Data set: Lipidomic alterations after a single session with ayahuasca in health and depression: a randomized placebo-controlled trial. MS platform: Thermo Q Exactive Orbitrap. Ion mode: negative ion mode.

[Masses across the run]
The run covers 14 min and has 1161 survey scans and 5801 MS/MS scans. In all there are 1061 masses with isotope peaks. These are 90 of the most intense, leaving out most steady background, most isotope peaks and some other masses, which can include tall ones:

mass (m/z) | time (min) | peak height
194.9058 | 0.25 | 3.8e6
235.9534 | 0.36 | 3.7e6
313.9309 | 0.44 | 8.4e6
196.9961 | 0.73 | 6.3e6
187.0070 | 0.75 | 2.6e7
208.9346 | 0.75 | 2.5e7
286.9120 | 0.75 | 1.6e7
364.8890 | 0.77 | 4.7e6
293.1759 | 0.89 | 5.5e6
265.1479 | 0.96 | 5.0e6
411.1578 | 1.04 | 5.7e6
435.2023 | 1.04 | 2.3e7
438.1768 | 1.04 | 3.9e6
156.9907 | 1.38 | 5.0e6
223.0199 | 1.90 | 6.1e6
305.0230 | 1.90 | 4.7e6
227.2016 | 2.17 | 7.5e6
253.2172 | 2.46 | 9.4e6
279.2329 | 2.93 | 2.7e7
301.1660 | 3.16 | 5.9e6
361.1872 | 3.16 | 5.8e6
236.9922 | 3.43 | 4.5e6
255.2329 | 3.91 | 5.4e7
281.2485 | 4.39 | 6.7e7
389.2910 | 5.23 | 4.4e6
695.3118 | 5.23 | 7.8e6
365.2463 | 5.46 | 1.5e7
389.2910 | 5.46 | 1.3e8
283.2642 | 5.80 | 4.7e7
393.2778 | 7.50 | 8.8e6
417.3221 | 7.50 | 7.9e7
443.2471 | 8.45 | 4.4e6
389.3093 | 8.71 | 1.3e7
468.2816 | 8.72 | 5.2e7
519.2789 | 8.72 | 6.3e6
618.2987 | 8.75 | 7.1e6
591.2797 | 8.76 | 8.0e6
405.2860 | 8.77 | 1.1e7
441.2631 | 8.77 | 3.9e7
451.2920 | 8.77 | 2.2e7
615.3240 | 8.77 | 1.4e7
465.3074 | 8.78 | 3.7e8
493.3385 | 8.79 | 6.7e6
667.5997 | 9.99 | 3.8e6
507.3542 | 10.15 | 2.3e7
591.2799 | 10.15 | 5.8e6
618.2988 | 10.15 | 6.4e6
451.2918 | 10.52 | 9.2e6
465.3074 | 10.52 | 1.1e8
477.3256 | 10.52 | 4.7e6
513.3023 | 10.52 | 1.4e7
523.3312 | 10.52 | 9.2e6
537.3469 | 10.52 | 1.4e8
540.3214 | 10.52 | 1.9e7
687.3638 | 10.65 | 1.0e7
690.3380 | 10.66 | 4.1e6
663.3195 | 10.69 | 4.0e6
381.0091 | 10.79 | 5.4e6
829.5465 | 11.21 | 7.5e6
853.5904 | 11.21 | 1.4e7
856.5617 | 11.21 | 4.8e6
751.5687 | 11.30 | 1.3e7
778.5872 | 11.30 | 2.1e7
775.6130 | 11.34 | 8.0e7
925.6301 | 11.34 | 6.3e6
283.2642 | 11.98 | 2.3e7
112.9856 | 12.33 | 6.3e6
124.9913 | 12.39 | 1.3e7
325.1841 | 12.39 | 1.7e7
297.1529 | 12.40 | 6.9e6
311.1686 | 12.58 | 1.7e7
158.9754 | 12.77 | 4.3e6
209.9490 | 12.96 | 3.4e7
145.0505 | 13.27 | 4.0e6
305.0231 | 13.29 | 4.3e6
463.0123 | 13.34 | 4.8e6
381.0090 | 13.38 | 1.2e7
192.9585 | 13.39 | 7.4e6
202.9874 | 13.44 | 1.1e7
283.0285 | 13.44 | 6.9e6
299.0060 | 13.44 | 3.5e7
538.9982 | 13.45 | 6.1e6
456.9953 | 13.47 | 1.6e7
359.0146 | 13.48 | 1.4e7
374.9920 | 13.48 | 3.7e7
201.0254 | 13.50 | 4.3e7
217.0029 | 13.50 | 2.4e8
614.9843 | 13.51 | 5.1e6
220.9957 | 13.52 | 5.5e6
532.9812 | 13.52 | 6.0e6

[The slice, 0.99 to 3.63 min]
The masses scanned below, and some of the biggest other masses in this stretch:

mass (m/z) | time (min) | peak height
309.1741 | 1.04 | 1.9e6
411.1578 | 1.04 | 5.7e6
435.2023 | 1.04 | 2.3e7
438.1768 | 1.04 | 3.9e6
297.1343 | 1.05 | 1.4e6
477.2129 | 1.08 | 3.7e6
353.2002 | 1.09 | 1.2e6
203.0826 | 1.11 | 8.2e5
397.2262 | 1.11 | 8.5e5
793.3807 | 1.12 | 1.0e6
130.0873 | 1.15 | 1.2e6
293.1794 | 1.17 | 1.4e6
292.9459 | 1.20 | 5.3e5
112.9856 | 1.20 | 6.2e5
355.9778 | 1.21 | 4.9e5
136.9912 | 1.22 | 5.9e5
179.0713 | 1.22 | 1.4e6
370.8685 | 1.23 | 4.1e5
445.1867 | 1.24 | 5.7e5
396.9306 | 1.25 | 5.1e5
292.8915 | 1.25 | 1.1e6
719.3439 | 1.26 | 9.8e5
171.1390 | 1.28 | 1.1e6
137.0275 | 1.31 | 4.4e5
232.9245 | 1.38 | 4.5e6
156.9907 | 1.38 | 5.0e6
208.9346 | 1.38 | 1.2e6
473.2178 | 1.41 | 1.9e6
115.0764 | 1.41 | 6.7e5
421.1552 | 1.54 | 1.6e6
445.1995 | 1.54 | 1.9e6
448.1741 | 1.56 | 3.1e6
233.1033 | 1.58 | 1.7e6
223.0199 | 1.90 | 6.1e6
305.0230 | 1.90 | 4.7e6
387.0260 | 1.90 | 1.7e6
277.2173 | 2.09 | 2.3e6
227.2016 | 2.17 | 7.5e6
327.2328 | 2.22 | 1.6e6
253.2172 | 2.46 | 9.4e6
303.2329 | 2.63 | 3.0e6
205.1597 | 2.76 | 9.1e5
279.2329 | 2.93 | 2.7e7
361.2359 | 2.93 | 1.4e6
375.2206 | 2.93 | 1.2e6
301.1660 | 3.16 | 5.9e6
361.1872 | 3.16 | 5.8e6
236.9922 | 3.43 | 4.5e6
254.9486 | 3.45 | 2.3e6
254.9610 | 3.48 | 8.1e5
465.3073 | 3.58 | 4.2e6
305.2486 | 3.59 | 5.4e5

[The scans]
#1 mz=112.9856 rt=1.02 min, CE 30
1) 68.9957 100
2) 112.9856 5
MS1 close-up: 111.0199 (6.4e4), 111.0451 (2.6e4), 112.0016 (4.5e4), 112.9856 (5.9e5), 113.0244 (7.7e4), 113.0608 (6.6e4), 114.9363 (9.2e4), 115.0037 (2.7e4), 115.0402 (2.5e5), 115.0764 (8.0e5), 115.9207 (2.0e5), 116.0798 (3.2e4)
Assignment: Neutral losses: CO2 to 68.9957. [M-H]- of C2HF3O2; best candidate, uncertain: Trifluoroacetic acid, O=C(O)C(F)(F)F.
Chance of each structure for C2HF3O2 [M-H]-:
Trifluoroacetic acid, O=C(O)C(F)(F)F 0.69
not listed 0.31

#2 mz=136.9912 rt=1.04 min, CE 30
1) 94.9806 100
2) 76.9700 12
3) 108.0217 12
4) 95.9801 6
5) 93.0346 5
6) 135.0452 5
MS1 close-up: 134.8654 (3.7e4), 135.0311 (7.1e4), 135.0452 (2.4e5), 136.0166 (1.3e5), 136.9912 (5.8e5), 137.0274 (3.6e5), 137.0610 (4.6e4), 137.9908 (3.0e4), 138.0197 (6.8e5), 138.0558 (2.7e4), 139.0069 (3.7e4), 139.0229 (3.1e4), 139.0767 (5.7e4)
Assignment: Likely inorganic or metal-containing ion.

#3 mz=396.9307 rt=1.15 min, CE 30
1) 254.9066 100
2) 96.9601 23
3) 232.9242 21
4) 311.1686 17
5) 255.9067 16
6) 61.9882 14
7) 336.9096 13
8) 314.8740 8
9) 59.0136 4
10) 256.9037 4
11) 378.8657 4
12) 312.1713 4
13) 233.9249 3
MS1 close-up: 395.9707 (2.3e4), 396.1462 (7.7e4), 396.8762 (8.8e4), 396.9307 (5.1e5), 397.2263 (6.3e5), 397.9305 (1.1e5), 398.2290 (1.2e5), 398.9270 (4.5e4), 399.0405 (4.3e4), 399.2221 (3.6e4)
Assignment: Likely inorganic or metal-containing ion. The spectrum may be mixed.

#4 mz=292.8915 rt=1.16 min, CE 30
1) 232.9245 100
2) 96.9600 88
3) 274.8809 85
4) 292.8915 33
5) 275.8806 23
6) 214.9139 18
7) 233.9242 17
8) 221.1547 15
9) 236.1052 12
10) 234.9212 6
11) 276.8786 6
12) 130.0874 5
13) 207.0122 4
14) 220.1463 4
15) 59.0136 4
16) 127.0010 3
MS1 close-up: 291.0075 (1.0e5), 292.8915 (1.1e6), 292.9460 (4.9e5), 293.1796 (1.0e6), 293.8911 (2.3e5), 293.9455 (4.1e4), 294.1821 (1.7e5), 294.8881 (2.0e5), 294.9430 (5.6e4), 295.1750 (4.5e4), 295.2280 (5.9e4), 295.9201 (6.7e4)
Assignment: Likely inorganic or metal-containing ion. The spectrum may be mixed.

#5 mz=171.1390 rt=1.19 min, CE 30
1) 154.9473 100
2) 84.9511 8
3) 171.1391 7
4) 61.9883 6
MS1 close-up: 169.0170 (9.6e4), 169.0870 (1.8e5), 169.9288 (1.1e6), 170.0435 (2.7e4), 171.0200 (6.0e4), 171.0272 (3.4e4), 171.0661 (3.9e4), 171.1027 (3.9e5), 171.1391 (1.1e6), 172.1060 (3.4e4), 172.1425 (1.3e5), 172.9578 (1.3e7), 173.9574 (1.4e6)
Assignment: C10H19O2-; most likely C10H20O2 as [M-H]-. No structure assigned. Much of the strong signal is not assigned to this ion.

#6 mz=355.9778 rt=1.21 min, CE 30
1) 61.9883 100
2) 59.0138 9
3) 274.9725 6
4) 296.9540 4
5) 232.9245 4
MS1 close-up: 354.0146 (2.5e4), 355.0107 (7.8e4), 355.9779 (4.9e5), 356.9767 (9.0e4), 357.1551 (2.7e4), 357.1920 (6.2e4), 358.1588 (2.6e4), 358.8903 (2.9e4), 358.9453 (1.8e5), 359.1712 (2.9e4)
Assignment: Small ions: 59.0138 C2H3O2-. Ranked ion formulas (unconfirmed): C13H11BrNO6- 0.13. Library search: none.

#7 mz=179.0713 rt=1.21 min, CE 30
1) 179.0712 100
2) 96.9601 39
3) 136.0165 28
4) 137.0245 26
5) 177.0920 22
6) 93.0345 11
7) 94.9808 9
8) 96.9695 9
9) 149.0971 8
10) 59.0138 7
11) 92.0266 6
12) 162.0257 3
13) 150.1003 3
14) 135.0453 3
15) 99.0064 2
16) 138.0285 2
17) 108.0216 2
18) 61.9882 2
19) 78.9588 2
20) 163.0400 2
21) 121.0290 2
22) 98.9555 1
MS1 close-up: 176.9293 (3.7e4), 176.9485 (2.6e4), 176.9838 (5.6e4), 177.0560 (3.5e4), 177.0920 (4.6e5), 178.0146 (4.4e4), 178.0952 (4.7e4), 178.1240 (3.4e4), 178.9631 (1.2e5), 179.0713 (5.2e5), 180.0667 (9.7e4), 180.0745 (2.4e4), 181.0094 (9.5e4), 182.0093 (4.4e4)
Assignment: Neutral losses: C3H6 to 137.0245. Composition C10H11O3-; not identified further.

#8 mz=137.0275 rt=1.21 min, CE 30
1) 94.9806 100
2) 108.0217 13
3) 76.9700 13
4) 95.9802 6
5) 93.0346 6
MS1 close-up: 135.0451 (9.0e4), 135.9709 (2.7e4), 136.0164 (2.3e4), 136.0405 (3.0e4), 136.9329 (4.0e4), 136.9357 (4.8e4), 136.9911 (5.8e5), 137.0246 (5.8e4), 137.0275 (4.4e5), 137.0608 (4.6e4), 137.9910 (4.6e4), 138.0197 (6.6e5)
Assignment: Neutral losses: C3H6 to 94.9806. Ranked ion formulas (unconfirmed): C4H9O3S- 0.47. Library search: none. The spectrum may be mixed.

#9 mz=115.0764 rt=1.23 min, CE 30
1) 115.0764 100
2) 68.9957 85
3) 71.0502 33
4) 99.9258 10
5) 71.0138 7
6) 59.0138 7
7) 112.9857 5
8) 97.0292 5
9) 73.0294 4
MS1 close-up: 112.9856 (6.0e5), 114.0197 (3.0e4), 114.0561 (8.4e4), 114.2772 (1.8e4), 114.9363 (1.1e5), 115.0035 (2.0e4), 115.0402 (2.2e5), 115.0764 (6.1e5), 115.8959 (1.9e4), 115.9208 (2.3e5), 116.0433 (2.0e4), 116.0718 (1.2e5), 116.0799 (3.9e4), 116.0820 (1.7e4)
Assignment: Fragments: 71.0502 C4H7O-, 71.0138 C3H3O2-. C6H11O2-; most likely C6H12O2 as [M-H]-. No structure assigned.

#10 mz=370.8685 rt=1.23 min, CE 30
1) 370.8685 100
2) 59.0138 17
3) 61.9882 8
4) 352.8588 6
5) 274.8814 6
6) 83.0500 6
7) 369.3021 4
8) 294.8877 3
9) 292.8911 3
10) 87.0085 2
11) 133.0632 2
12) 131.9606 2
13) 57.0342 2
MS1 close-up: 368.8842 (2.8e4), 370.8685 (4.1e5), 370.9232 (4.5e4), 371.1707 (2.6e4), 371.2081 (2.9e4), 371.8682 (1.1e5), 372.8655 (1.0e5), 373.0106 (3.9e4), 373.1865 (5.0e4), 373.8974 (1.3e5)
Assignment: Likely salt cluster ion: C2H4N2O10Cl2Na2K-. A better scan would help confirm this.

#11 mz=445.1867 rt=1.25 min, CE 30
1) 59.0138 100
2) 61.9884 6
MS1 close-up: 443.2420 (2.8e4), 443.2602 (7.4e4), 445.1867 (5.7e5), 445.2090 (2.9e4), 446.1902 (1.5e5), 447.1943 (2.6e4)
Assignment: Best ion formula, uncertain: C24H29O8-.

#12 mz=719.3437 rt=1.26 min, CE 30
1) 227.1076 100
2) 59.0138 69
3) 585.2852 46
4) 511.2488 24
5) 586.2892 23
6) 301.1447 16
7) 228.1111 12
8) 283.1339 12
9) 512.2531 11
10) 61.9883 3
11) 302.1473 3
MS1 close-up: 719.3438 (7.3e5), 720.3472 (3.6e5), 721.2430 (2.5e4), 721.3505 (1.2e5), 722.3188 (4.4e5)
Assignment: Fragment formulas: 585.2852 C36H41O7-, 511.2488 C33H35O5-, 227.1076 C15H15O2-, 59.0138 C2H3O2-. [M+CH3COO]- of C39H48O9; best candidate, uncertain: CC(C)(c1ccc(OCC(O)CO)cc1)c1ccc(OCC(O)COc2ccc(C(C)(C)c3ccc(OCC(O)CO)cc3)cc2)cc1.
Chance of each structure for C39H48O9 [M+CH3COO]-:
CC(C)(c1ccc(OCC(O)CO)cc1)c1ccc(OCC(O)COc2ccc(C(C)(C)c3ccc(OCC(O)CO)cc3)cc2)cc1 0.56
not listed 0.44

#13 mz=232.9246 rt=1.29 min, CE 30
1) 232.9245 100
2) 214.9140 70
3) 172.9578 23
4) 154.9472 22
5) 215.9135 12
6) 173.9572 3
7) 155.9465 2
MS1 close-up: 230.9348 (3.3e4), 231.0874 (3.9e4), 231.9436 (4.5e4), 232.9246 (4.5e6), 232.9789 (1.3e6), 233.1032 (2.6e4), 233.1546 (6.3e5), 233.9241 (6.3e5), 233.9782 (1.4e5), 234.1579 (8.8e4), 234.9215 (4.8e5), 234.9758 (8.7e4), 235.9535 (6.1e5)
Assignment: Likely inorganic or metal-containing ion.

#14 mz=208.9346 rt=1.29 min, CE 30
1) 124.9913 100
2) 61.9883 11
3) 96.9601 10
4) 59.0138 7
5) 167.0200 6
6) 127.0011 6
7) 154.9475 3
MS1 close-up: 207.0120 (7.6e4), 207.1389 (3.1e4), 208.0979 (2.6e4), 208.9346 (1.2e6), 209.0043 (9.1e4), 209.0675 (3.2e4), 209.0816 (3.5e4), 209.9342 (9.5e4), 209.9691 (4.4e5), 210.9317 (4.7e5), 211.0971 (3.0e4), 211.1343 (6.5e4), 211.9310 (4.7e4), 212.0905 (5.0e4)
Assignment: Ranked ion formulas (unconfirmed): C5H3Cl2N2OS- 0.33. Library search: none.

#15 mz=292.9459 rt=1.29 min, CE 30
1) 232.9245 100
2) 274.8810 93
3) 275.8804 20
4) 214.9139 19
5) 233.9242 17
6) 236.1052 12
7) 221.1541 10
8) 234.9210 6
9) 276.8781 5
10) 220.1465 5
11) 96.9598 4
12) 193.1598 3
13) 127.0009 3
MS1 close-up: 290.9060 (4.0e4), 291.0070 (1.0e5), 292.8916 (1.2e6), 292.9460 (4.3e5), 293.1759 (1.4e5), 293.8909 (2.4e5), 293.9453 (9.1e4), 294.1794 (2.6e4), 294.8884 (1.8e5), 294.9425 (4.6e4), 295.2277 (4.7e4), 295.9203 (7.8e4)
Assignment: Likely inorganic or metal-containing ion. The spectrum may be mixed.

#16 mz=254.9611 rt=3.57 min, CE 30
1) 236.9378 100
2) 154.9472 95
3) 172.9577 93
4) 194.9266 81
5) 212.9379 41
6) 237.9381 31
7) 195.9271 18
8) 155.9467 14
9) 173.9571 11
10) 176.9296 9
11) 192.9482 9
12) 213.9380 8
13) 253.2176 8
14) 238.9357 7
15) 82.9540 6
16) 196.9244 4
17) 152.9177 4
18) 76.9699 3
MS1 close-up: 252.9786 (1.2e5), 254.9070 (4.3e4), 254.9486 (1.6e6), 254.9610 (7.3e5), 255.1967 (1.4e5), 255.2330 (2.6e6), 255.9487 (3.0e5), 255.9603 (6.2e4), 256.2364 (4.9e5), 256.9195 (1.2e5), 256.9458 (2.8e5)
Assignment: Likely inorganic or metal-containing ion. The spectrum may be mixed.

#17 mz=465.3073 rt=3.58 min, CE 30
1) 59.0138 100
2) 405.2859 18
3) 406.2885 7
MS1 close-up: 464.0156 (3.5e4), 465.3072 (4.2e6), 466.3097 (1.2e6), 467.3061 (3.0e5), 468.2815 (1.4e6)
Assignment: Neutral losses: C2H4O2 to 405.2859. Small ions: 59.0138 C2H3O2-. No confident formula. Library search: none.

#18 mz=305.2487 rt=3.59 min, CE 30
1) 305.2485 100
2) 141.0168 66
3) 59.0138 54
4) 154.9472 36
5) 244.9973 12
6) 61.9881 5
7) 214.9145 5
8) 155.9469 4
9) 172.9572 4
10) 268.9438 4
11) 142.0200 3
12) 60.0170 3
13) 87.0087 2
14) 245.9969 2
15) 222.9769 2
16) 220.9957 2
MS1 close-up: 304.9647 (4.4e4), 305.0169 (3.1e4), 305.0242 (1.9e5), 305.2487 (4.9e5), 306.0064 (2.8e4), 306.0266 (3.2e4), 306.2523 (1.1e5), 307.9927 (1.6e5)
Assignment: Best ion formula, uncertain: C20H33O2-.

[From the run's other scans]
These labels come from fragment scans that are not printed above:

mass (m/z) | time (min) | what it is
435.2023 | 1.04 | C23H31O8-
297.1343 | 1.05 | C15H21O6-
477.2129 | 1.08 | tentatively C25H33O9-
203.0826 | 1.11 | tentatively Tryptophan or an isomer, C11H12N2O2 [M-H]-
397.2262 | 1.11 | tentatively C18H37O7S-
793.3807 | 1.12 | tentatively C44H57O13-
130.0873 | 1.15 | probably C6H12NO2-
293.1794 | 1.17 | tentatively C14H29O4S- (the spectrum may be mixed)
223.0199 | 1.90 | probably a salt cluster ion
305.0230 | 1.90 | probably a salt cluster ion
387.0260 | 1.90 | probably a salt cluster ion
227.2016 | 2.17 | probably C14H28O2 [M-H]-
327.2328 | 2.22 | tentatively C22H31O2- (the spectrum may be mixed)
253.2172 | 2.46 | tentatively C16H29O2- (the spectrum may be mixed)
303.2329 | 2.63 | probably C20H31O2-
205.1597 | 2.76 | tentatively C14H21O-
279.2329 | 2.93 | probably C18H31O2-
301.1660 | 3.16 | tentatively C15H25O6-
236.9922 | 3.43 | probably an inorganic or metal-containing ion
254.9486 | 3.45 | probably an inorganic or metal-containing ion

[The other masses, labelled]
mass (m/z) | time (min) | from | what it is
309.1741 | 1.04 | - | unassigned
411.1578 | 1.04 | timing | probably [M+Cl]- of the molecule that gives 435.2023 (C21H28O6)
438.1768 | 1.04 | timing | probably [M+NO3]- of the molecule that gives 435.2023 (C21H28O6)
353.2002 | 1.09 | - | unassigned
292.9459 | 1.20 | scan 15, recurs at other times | probably an inorganic or metal-containing ion (perhaps background, or a peak's tail)
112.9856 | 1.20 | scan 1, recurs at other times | tentatively Trifluoroacetic acid, C2HF3O2 [M-H]-, usually a lab contaminant (perhaps background, or a peak's tail)
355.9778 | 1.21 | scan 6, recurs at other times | unassigned (perhaps background, or a peak's tail)
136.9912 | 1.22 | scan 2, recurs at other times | probably an inorganic or metal-containing ion (perhaps background, or a peak's tail)
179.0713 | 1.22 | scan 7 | probably C10H11O3-
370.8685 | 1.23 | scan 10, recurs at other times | probably a salt cluster ion (perhaps background, or a peak's tail)
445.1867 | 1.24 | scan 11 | tentatively C24H29O8-
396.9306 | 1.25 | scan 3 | probably an inorganic or metal-containing ion
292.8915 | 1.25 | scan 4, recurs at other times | probably an inorganic or metal-containing ion (perhaps background, or a peak's tail)
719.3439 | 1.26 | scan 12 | tentatively CC(C)(c1ccc(OCC(O)CO)cc1)c1ccc(OCC(O)COc2ccc(C(C)(C)c3ccc(OCC(O)CO)cc3)cc2)cc1, C39H48O9 [M+CH3COO]-, usually a lab contaminant
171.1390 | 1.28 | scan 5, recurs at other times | probably C10H20O2 [M-H]- (the spectrum may be mixed) (perhaps background, or a peak's tail)
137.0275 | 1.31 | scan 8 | unassigned
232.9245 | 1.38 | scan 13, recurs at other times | probably an inorganic or metal-containing ion (perhaps background, or a peak's tail)
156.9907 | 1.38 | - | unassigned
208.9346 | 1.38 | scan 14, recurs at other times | unassigned (perhaps background, or a peak's tail)
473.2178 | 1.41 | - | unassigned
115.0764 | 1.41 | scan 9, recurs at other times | probably C6H12O2 [M-H]- (perhaps background, or a peak's tail)
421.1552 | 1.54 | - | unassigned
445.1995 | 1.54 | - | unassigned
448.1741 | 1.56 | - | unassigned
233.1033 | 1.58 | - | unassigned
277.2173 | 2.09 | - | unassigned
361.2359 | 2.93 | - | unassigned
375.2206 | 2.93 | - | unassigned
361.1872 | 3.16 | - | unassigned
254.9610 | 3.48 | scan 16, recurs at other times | probably an inorganic or metal-containing ion (perhaps background, or a peak's tail)
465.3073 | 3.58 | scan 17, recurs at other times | unassigned (perhaps background, or a peak's tail)
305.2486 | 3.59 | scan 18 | tentatively C20H33O2-

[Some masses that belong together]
- At 1.04 min, 3 masses probably come from one molecule, C21H28O6: 435.2023 [M+CH3COO]-, 411.1578 [M+Cl]- and 438.1768 [M+NO3]-.